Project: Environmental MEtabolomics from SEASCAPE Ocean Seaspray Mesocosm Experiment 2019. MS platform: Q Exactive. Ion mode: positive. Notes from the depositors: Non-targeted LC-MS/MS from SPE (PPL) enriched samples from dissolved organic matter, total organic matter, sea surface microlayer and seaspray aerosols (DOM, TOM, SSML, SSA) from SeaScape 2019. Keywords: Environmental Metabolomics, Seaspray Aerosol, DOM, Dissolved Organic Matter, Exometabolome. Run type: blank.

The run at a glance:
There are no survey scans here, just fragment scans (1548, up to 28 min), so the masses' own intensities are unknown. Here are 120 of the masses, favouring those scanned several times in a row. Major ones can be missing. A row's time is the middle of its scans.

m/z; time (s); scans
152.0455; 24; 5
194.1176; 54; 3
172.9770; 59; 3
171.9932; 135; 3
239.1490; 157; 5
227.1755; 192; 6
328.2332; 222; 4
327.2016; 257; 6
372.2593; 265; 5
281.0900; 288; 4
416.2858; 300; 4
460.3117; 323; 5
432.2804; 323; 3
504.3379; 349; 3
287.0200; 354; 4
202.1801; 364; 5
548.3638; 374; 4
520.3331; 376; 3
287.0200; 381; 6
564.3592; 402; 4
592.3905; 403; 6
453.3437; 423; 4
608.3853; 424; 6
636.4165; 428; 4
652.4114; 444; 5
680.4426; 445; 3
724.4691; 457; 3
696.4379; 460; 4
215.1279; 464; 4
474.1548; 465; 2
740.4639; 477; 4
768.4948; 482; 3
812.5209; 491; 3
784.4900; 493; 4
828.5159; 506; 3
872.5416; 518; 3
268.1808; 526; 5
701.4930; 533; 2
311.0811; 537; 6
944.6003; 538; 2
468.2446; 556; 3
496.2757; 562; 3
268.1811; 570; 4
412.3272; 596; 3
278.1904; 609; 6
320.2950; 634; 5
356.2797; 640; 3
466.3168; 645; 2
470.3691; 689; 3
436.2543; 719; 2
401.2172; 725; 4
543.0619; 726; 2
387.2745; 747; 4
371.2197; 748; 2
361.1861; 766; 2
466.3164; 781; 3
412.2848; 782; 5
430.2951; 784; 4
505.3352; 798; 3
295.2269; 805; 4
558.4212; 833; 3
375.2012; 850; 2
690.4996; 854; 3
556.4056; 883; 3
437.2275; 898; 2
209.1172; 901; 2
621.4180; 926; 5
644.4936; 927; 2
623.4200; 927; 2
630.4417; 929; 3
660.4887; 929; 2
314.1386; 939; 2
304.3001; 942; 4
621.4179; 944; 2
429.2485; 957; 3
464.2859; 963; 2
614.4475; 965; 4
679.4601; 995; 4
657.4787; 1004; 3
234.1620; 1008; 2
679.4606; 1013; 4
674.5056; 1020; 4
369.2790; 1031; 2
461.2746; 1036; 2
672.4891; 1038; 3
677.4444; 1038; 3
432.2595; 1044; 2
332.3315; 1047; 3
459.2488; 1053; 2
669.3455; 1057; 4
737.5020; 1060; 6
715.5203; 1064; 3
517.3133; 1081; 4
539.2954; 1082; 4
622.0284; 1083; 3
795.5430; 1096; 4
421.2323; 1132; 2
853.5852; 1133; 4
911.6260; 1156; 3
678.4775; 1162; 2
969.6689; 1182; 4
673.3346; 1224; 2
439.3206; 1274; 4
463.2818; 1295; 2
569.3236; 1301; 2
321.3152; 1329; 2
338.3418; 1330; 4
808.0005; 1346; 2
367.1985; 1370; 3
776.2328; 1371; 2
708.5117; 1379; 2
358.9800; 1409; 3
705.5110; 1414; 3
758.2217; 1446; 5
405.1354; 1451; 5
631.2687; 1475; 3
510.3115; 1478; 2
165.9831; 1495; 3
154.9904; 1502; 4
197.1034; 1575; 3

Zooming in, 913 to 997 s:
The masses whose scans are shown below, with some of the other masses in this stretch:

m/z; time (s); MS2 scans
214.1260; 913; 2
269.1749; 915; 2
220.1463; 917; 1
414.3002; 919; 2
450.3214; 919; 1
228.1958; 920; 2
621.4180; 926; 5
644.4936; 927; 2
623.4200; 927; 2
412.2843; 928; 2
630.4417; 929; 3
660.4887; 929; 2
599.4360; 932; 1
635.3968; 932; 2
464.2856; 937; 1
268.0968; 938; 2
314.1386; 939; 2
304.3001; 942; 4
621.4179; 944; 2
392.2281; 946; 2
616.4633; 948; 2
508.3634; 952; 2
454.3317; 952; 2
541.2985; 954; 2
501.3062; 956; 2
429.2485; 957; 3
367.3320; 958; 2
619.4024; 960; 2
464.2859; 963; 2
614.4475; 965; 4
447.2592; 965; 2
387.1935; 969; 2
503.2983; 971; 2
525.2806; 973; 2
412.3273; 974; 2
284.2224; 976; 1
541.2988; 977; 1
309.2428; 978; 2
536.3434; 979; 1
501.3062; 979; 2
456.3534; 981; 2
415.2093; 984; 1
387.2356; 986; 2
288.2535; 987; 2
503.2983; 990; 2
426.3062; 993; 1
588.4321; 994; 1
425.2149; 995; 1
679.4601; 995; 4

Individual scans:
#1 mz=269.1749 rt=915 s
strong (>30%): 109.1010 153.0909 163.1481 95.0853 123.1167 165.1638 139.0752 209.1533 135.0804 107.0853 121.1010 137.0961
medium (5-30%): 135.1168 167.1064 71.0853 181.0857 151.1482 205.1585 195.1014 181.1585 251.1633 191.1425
Composition C15H25O4+; not identified further.
Peaks:
  71.0853 C5H11+
  95.0853 C7H11+
  107.0853 C8H11+
  109.1010 C8H13+
  121.1010 C9H13+
  123.1167 C9H15+
  135.0804 C9H11O+
  135.1168 C10H15+
  137.0961 C9H13O+
  139.0752 C8H11O2+
  151.1482 C11H19+
  153.0909 C9H13O2+
  163.1481 C12H19+
  165.1638 C12H21+
  167.1064 C10H15O2+
  181.0857 C10H13O3+ (C5H12O lost)
  181.1585 C12H21O+ (C3H4O3 lost)
  191.1425 C13H19O+ (C2H6O3 lost)
  195.1014 C11H15O3+ (C4H10O lost)
  205.1585 C14H21O+ (CH2O2 + H2O lost)
  209.1533 C13H21O2+ (C2H4O2 lost)
  251.1633 C15H23O3+ (H2O lost)

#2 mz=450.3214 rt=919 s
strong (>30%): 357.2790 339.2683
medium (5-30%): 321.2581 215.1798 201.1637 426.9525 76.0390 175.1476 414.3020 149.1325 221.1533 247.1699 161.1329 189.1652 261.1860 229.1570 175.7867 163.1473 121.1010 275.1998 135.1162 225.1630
C26H44NO5+; most likely C26H43NO5 as [M+H]+. No structure assigned. Likely class: Steroids and steroid derivatives.
Peaks:
  76.0390 C2H6NO2+
  121.1010 C9H13+
  135.1162 C10H15+
  149.1325 C11H17+
  161.1329 C12H17+
  163.1473 C12H19+
  175.1476 C13H19+
  201.1637 C15H21+
  215.1798 C16H23+
  221.1533 C14H21O2+
  225.1630 C17H21+
  247.1699 C16H23O2+
  275.1998 C18H27O2+
  321.2581 C24H33+
  339.2683 C24H35O+
  357.2790 C24H37O2+ (C2H7NO3 lost)
Chance of each structure for C26H43NO5 [M+H]+:
  CC(CCC(=O)O)C1CCC2C3C(O)CC4CC(OC(=O)CN)CCC4(C)C3CCC12C: 0.22
  CC(CCC(=O)O)C1CCC2C3C(O)CC4CC(NCC(=O)O)CCC4(C)C3CCC12C (in silico): 0.12
  CC(CCC(=O)O)C1CCC2C3CCC4CC(OC(=O)CN)CCC4(C)C3CC(O)C12C: 0.08
  glycodeoxycholic acid, CC(CCC(=O)NCC(=O)O)C1CCC2C3CCC4CC(O)CCC4(C)C3CC(O)C12C: 0.04
  none of these: 0.54

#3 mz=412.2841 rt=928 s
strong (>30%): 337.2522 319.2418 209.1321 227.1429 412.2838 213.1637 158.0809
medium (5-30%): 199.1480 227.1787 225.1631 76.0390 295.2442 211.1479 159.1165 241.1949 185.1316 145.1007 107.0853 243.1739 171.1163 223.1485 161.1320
C26H38NO3+; most likely C26H41NO5 as [M+H-2H2O]+. No structure assigned. Likely class: Steroids and steroid derivatives.
Peaks:
  76.0390 C2H6NO2+
  107.0853 C8H11+
  145.1007 C11H13+
  158.0809 C7H12NO3+
  159.1165 C12H15+
  161.1320 C12H17+
  171.1163 C13H15+
  185.1316 C14H17+
  199.1480 C15H19+
  209.1321 C16H17+
  211.1479 C16H19+
  213.1637 C16H21+
  223.1485 C17H19+
  225.1631 C17H21+
  227.1429 C16H19O+
  227.1787 C17H23+
  241.1949 C18H25+
  243.1739 C17H23O+
  319.2418 C24H31+ (C2H7NO3 lost)
  337.2522 C24H33O+ (C2H5NO2 lost)
  412.2838 C26H38NO3+ (precursor)

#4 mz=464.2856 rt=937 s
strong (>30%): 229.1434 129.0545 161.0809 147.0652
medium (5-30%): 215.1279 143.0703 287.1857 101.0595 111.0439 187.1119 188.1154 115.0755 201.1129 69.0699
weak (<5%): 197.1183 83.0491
C22H42NO9+; most likely C22H38O9 as [M+NH4]+. No structure assigned.
Peaks:
  69.0699 C5H9+
  101.0595 C5H9O2+
  111.0439 C6H7O2+
  115.0755 C6H11O2+
  129.0545 C6H9O3+
  143.0703 C7H11O3+
  147.0652 C6H11O4+
  161.0809 C7H13O4+
  187.1119 C13H15O+
  201.1129 C10H17O4+
  215.1279 C11H19O4+
  229.1434 C12H21O4+
  287.1857 C15H27O5+

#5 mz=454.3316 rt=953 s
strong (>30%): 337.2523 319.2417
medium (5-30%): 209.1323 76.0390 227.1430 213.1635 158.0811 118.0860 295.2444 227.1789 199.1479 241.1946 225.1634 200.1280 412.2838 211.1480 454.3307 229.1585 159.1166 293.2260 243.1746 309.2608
C29H44NO3+; most likely C29H47NO5 as [M+H-2H2O]+. No structure assigned. Likely class: Steroids and steroid derivatives.
Peaks:
  76.0390 C2H6NO2+
  118.0860 C5H12NO2+
  158.0811 C7H12NO3+
  159.1166 C12H15+
  199.1479 C15H19+
  200.1280 C10H18NO3+
  209.1323 C16H17+
  211.1480 C16H19+
  213.1635 C16H21+
  225.1634 C17H21+
  227.1430 C16H19O+
  227.1789 C17H23+
  229.1585 C16H21O+
  241.1946 C18H25+
  243.1746 C17H23O+
  293.2260 C22H29+
  319.2417 C24H31+
  337.2523 C24H33O+
  412.2838 C26H38NO3+ (C3H6 lost)
  454.3307 C29H44NO3+ (precursor)

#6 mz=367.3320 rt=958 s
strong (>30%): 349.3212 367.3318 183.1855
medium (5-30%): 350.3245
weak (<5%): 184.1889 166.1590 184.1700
Likely 1,13-diazacyclotetracosane-2,14-dione, O=C1CCCCCCCCCCNC(=O)CCCCCCCCCCN1 (C22H42N2O2, [M+H]+). Likely class: Lactams.
Peaks:
  183.1855 C11H23N2+
  349.3212 C22H41N2O+ (H2O lost)
  367.3318 C22H43N2O2+ (precursor)
Chance of each structure for C22H42N2O2 [M+H]+:
  1,13-diazacyclotetracosane-2,14-dione, O=C1CCCCCCCCCCNC(=O)CCCCCCCCCCN1: 0.76
  none of these: 0.24

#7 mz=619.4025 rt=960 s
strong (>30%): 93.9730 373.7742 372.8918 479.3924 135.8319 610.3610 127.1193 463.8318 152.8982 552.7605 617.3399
Composition C30H60NaO11+; not identified further. This ion alone may not settle the call.

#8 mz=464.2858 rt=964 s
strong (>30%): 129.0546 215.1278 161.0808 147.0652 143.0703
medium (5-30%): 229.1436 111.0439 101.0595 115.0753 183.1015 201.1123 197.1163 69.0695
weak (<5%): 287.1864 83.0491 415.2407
C22H42NO9+; most likely C22H38O9 as [M+NH4]+. No structure assigned.
Peaks:
  69.0695 C5H9+
  101.0595 C5H9O2+
  111.0439 C6H7O2+
  115.0753 C6H11O2+
  129.0546 C6H9O3+
  143.0703 C7H11O3+
  147.0652 C6H11O4+
  161.0808 C7H13O4+
  183.1015 C10H15O3+
  197.1163 C11H17O3+
  201.1123 C10H17O4+
  215.1278 C11H19O4+
  229.1436 C12H21O4+

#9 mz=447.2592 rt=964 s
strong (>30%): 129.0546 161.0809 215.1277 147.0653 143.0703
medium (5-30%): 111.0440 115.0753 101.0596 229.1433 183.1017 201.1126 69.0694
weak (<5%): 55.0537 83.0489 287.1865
Elutes with scan 8, and together they fit one molecule, C22H38O9, as [M+NH4]+ there and [M+H]+ here. The ion is then C22H39O9+.
Peaks:
  55.0537 C4H7+
  69.0694 C5H9+
  101.0596 C5H9O2+
  111.0440 C6H7O2+
  115.0753 C6H11O2+
  129.0546 C6H9O3+
  143.0703 C7H11O3+
  147.0653 C6H11O4+
  161.0809 C7H13O4+
  183.1017 C10H15O3+
  201.1126 C10H17O4+
  215.1277 C11H19O4+
  229.1433 C12H21O4+

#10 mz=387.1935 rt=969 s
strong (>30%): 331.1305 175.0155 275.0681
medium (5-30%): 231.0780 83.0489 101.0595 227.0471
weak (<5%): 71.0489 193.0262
Mass differences fit C4H8 to 331.1305. Fragments with one fitting formula: 101.0595 C5H9O2+, 83.0489 C5H7O+. Formula candidates: C19H32O6P+ 0.35. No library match.

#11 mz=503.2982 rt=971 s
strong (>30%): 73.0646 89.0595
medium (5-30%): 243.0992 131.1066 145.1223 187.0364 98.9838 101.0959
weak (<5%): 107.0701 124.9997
Ion formula probably C22H48O10P+. Likely class: Organic phosphoric acids and derivatives.
Peaks:
  73.0646 C4H9O+
  89.0595 C4H9O2+
  98.9838 H4O4P+
  101.0959 C6H13O+
  107.0701 C4H11O3+
  131.1066 C7H15O2+
  145.1223 C8H17O2+
  187.0364 C4H12O6P+
  243.0992 C8H20O6P+

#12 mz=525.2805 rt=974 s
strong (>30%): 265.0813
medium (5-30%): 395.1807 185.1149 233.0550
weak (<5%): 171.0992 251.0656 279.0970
C22H47NaO10P+; most likely C22H47O10P as [M+Na]+. No structure assigned.
Peaks:
  171.0992 C7H16NaO3+
  185.1149 C8H18NaO3+
  233.0550 C7H15NaO5P+
  251.0656 C7H17NaO6P+
  265.0813 C8H19NaO6P+
  395.1807 C15H33NaO8P+
Chance of each structure for C22H47O10P [M+Na]+:
  CCCCOCCOCCOP(=O)(OCCOCCOCCC)OCCOCCOCCC (in silico): 0.19
  none of these: 0.81

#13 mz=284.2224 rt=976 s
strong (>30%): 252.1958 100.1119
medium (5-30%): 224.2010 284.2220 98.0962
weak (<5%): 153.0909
Composition C16H30NO3+; not identified further.
Peaks:
  98.0962 C6H12N+
  100.1119 C6H14N+
  224.2010 C14H26NO+ (C2H4O2 lost)
  252.1958 C15H26NO2+ (CH4O lost)
  284.2220 C16H30NO3+ (precursor)

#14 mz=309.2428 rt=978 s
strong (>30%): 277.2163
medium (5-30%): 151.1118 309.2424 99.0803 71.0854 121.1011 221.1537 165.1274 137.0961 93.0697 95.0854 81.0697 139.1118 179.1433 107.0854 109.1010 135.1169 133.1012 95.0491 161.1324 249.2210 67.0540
Probably FA 18:3;O methyl ester, C19H32O3, as [M+H]+.
Peaks:
  67.0540 C5H7+
  71.0854 C5H11+
  81.0697 C6H9+
  93.0697 C7H9+
  95.0491 C6H7O+
  95.0854 C7H11+
  99.0803 C6H11O+
  107.0854 C8H11+
  109.1010 C8H13+
  121.1011 C9H13+
  133.1012 C10H13+
  135.1169 C10H15+
  137.0961 C9H13O+
  139.1118 C9H15O+
  151.1118 C10H15O+
  161.1324 C12H17+
  165.1274 C11H17O+
  179.1433 C12H19O+
  221.1537 C14H21O2+ (C5H12O lost)
  249.2210 C17H29O+ (C2H4O2 lost)
  277.2163 C18H29O2+ (CH4O lost)
  309.2424 C19H33O3+ (precursor)

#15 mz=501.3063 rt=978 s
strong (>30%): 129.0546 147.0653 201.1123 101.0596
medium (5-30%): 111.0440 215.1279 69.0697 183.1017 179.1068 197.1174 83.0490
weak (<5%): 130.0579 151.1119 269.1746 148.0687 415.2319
Ion formula probably C26H45O9+.
Peaks:
  69.0697 C5H9+
  83.0490 C5H7O+
  101.0596 C5H9O2+
  111.0440 C6H7O2+
  129.0546 C6H9O3+
  147.0653 C6H11O4+
  179.1068 C11H15O2+
  183.1017 C10H15O3+
  197.1174 C11H17O3+
  201.1123 C10H17O4+
  215.1279 C11H19O4+

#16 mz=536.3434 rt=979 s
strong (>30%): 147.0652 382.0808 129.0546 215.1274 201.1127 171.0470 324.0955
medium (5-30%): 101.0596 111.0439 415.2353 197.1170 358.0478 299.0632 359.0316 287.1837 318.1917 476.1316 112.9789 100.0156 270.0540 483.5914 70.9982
C26H50NO10+; most likely C26H46O10 as [M+NH4]+. No structure assigned.
Peaks:
  101.0596 C5H9O2+
  111.0439 C6H7O2+
  129.0546 C6H9O3+
  147.0652 C6H11O4+
  197.1170 C11H17O3+
  201.1127 C10H17O4+
  215.1274 C11H19O4+
  318.1917 C15H28NO6+

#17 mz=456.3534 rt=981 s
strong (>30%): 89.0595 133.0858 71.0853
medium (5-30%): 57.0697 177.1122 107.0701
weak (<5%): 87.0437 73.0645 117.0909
C22H50NO8+; most likely C22H46O8 as [M+NH4]+. No structure assigned. Likely class: Organooxygen compounds.
Peaks:
  57.0697 C4H9+
  71.0853 C5H11+
  73.0645 C4H9O+
  87.0437 C4H7O2+
  89.0595 C4H9O2+
  107.0701 C4H11O3+
  117.0909 C6H13O2+
  133.0858 C6H13O3+
  177.1122 C8H17O4+
Chance of each structure for C22H46O8 [M+NH4]+:
  CCCCCCCCOCCOCCOCCOCCOCCOCCOCCO: 0.47
  CCCCC(CC)COCCOCCOCCOCCOCCOCCOCCO: 0.09
  none of these: 0.44

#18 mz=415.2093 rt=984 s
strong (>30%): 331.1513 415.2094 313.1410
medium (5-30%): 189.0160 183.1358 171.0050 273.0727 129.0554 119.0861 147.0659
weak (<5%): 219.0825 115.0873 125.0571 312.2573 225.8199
C22H32NaO6+; most likely C22H32O6 as [M+Na]+. No structure assigned.
Peaks:
  119.0861 C9H11+
  129.0554 C6H9O3+
  147.0659 C6H11O4+
  183.1358 C9H20NaO2+
  189.0160 C8H6NaO4+
  273.0727 C13H14NaO5+
  313.1410 C17H22NaO4+
  331.1513 C17H24NaO5+ (C5H8O lost)
  415.2094 C22H32NaO6+ (precursor)

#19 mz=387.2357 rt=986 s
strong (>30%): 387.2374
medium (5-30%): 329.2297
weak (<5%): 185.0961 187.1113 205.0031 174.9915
Formula candidates: C18H36NaO7+ 0.16. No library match.

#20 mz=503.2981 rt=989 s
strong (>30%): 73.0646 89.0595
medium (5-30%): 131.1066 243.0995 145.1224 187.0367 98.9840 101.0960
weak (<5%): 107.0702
Ion formula probably C22H48O10P+. Likely class: Organic phosphoric acids and derivatives.
Peaks:
  73.0646 C4H9O+
  89.0595 C4H9O2+
  98.9840 H4O4P+
  101.0960 C6H13O+
  131.1066 C7H15O2+
  145.1224 C8H17O2+
  187.0367 C4H12O6P+
  243.0995 C8H20O6P+

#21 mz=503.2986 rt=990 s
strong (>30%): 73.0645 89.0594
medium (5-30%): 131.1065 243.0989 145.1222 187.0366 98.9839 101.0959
Ion formula probably C22H48O10P+. Likely class: Organic phosphoric acids and derivatives.
Peaks:
  73.0645 C4H9O+
  89.0594 C4H9O2+
  98.9839 H4O4P+
  101.0959 C6H13O+
  131.1065 C7H15O2+
  145.1222 C8H17O2+
  187.0366 C4H12O6P+
  243.0989 C8H20O6P+

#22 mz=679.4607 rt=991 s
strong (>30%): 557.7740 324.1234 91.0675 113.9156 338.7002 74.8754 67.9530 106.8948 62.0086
Composition C33H68NaO12+; not identified further. This ion alone may not settle the call.

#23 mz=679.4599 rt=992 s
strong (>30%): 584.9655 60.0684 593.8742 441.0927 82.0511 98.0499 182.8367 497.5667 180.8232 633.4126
Composition C33H68NaO12+; not identified further. This ion alone may not settle the call.

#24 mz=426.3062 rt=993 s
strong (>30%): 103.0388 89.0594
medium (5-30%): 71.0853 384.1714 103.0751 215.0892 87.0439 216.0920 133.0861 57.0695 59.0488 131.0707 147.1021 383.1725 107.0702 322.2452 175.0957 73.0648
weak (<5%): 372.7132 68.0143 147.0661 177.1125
C20H44NO8+; most likely C20H40O8 as [M+NH4]+. No structure assigned. Likely class: Carboxylic acids and derivatives.
Peaks:
  57.0695 C4H9+
  59.0488 C3H7O+
  71.0853 C5H11+
  73.0648 C4H9O+
  87.0439 C4H7O2+
  89.0594 C4H9O2+
  103.0388 C4H7O3+
  103.0751 C5H11O2+
  107.0702 C4H11O3+
  131.0707 C6H11O3+
  133.0861 C6H13O3+
  147.1021 C7H15O3+
  175.0957 C8H15O4+
Chance of each structure for C20H40O8 [M+NH4]+:
  CCCCCCCCOCCOCCOCCOCCOCCOCC(=O)O: 0.44
  none of these: 0.56

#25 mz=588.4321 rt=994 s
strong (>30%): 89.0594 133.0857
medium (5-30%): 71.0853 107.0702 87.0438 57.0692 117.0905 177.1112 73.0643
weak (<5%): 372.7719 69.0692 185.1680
C28H62NO11+; most likely C28H58O11 as [M+NH4]+. No structure assigned. Likely class: Organooxygen compounds.
Peaks:
  57.0692 C4H9+
  71.0853 C5H11+
  73.0643 C4H9O+
  87.0438 C4H7O2+
  89.0594 C4H9O2+
  107.0702 C4H11O3+
  117.0905 C6H13O2+
  133.0857 C6H13O3+
  177.1112 C8H17O4+
Chance of each structure for C28H58O11 [M+NH4]+:
  CCCCCCCCOCCOCCOCCOCCOCCOCCOCCOCCOCCOCCO: 0.50
  CCCCC(CC)COCCOCCOCCOCCOCCOCCOCCOCCOCCOCCO: 0.06
  none of these: 0.44

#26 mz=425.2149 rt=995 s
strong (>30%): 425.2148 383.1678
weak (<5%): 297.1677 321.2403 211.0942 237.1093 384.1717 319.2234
C20H34NaO8+; most likely C20H34O8 as [M+Na]+. No structure assigned.
Peaks:
  211.0942 C9H16NaO4+
  297.1677 C14H26NaO5+
  383.1678 C17H28NaO8+ (C3H6 lost)
  425.2148 C20H34NaO8+ (precursor)

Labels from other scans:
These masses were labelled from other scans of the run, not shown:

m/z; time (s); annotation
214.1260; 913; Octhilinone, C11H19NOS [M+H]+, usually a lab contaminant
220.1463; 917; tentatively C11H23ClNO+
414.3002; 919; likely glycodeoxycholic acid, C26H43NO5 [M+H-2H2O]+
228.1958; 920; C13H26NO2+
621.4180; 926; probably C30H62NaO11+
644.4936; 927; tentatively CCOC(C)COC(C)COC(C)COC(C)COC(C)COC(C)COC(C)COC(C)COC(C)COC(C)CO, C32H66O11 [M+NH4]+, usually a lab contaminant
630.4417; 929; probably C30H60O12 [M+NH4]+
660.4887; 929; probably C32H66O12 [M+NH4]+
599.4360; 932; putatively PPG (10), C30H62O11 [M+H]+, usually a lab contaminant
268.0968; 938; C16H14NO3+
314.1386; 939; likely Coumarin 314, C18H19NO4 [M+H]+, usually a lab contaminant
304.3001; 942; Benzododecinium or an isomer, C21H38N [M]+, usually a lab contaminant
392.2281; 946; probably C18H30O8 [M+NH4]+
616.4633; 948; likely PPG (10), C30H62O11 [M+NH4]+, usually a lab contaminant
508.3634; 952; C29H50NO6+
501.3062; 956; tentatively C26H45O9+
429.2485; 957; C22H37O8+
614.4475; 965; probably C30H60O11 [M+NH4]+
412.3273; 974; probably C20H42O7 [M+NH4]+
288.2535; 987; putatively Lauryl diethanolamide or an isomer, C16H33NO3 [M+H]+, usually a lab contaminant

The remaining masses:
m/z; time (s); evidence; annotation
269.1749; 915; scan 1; C15H25O4+
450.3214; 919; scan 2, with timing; probably [M+H]+ of the molecule that gives 414.3002 (likely glycodeoxycholic acid)
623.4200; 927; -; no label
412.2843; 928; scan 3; probably C26H41NO5 [M+H-2H2O]+
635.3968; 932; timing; probably [M+Na]+ of the molecule that gives 630.4417 (C30H60O12)
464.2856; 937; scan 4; probably C22H38O9 [M+NH4]+
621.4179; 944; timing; probably [M+Na]+ of the molecule that gives 616.4633 (likely PPG (10)), usually a lab contaminant
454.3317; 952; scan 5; probably C29H47NO5 [M+H-2H2O]+
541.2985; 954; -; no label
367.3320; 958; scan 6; likely 1,13-diazacyclotetracosane-2,14-dione, C22H42N2O2 [M+H]+, usually a lab contaminant
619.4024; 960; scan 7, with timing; probably [M+Na]+ of the molecule that gives 614.4475 (C30H60O11)
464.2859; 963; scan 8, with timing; probably [M+NH4]+ of the molecule that gives 447.2592 (C22H38O9)
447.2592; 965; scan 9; probably C22H38O9 [M+H]+
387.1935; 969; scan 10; no label
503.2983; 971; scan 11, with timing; probably [M+H]+ of the molecule that gives 525.2806 (C22H47O10P)
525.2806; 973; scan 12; probably C22H47O10P [M+Na]+
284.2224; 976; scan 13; C16H30NO3+
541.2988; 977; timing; probably [M+Na]+ of the molecule that gives 536.3434 (C26H46O10)
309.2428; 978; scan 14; likely FA 18:3;O methyl ester, C19H32O3 [M+H]+
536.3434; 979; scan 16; probably C26H46O10 [M+NH4]+
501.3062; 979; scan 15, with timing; probably [M+H-H2O]+ of the molecule that gives 536.3434 (C26H46O10)
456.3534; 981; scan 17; probably C22H46O8 [M+NH4]+
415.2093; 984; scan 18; probably C22H32O6 [M+Na]+
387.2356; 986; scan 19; no label
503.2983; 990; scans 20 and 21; tentatively C22H48O10P+
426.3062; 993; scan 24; probably C20H40O8 [M+NH4]+
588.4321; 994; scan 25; probably C28H58O11 [M+NH4]+
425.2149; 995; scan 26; probably C20H34O8 [M+Na]+
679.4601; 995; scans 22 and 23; probably C33H68NaO12+

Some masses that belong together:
- At 919 s, 2 masses probably come from one molecule, likely glycodeoxycholic acid (C26H43NO5): 414.3002 [M+H-2H2O]+ and 450.3214 [M+H]+.
- At 929 s, 2 masses probably come from one molecule, C30H60O12: 630.4417 [M+NH4]+ and 635.3968 [M+Na]+.
- At 948 s, 2 masses probably come from one molecule, likely PPG (10) (C30H62O11), usually a lab contaminant: 616.4633 [M+NH4]+ and 621.4179 [M+Na]+.
- At 965 s, 2 masses probably come from one molecule, C30H60O11: 614.4475 [M+NH4]+ and 619.4024 [M+Na]+.
- At 965 s, 2 masses probably come from one molecule, C22H38O9: 447.2592 [M+H]+ and 464.2859 [M+NH4]+.
- At 973 s, 2 masses probably come from one molecule, C22H47O10P: 525.2806 [M+Na]+ and 503.2983 [M+H]+.
- At 979 s, 3 masses probably come from one molecule, C26H46O10: 536.3434 [M+NH4]+, 541.2988 [M+Na]+ and 501.3062 [M+H-H2O]+.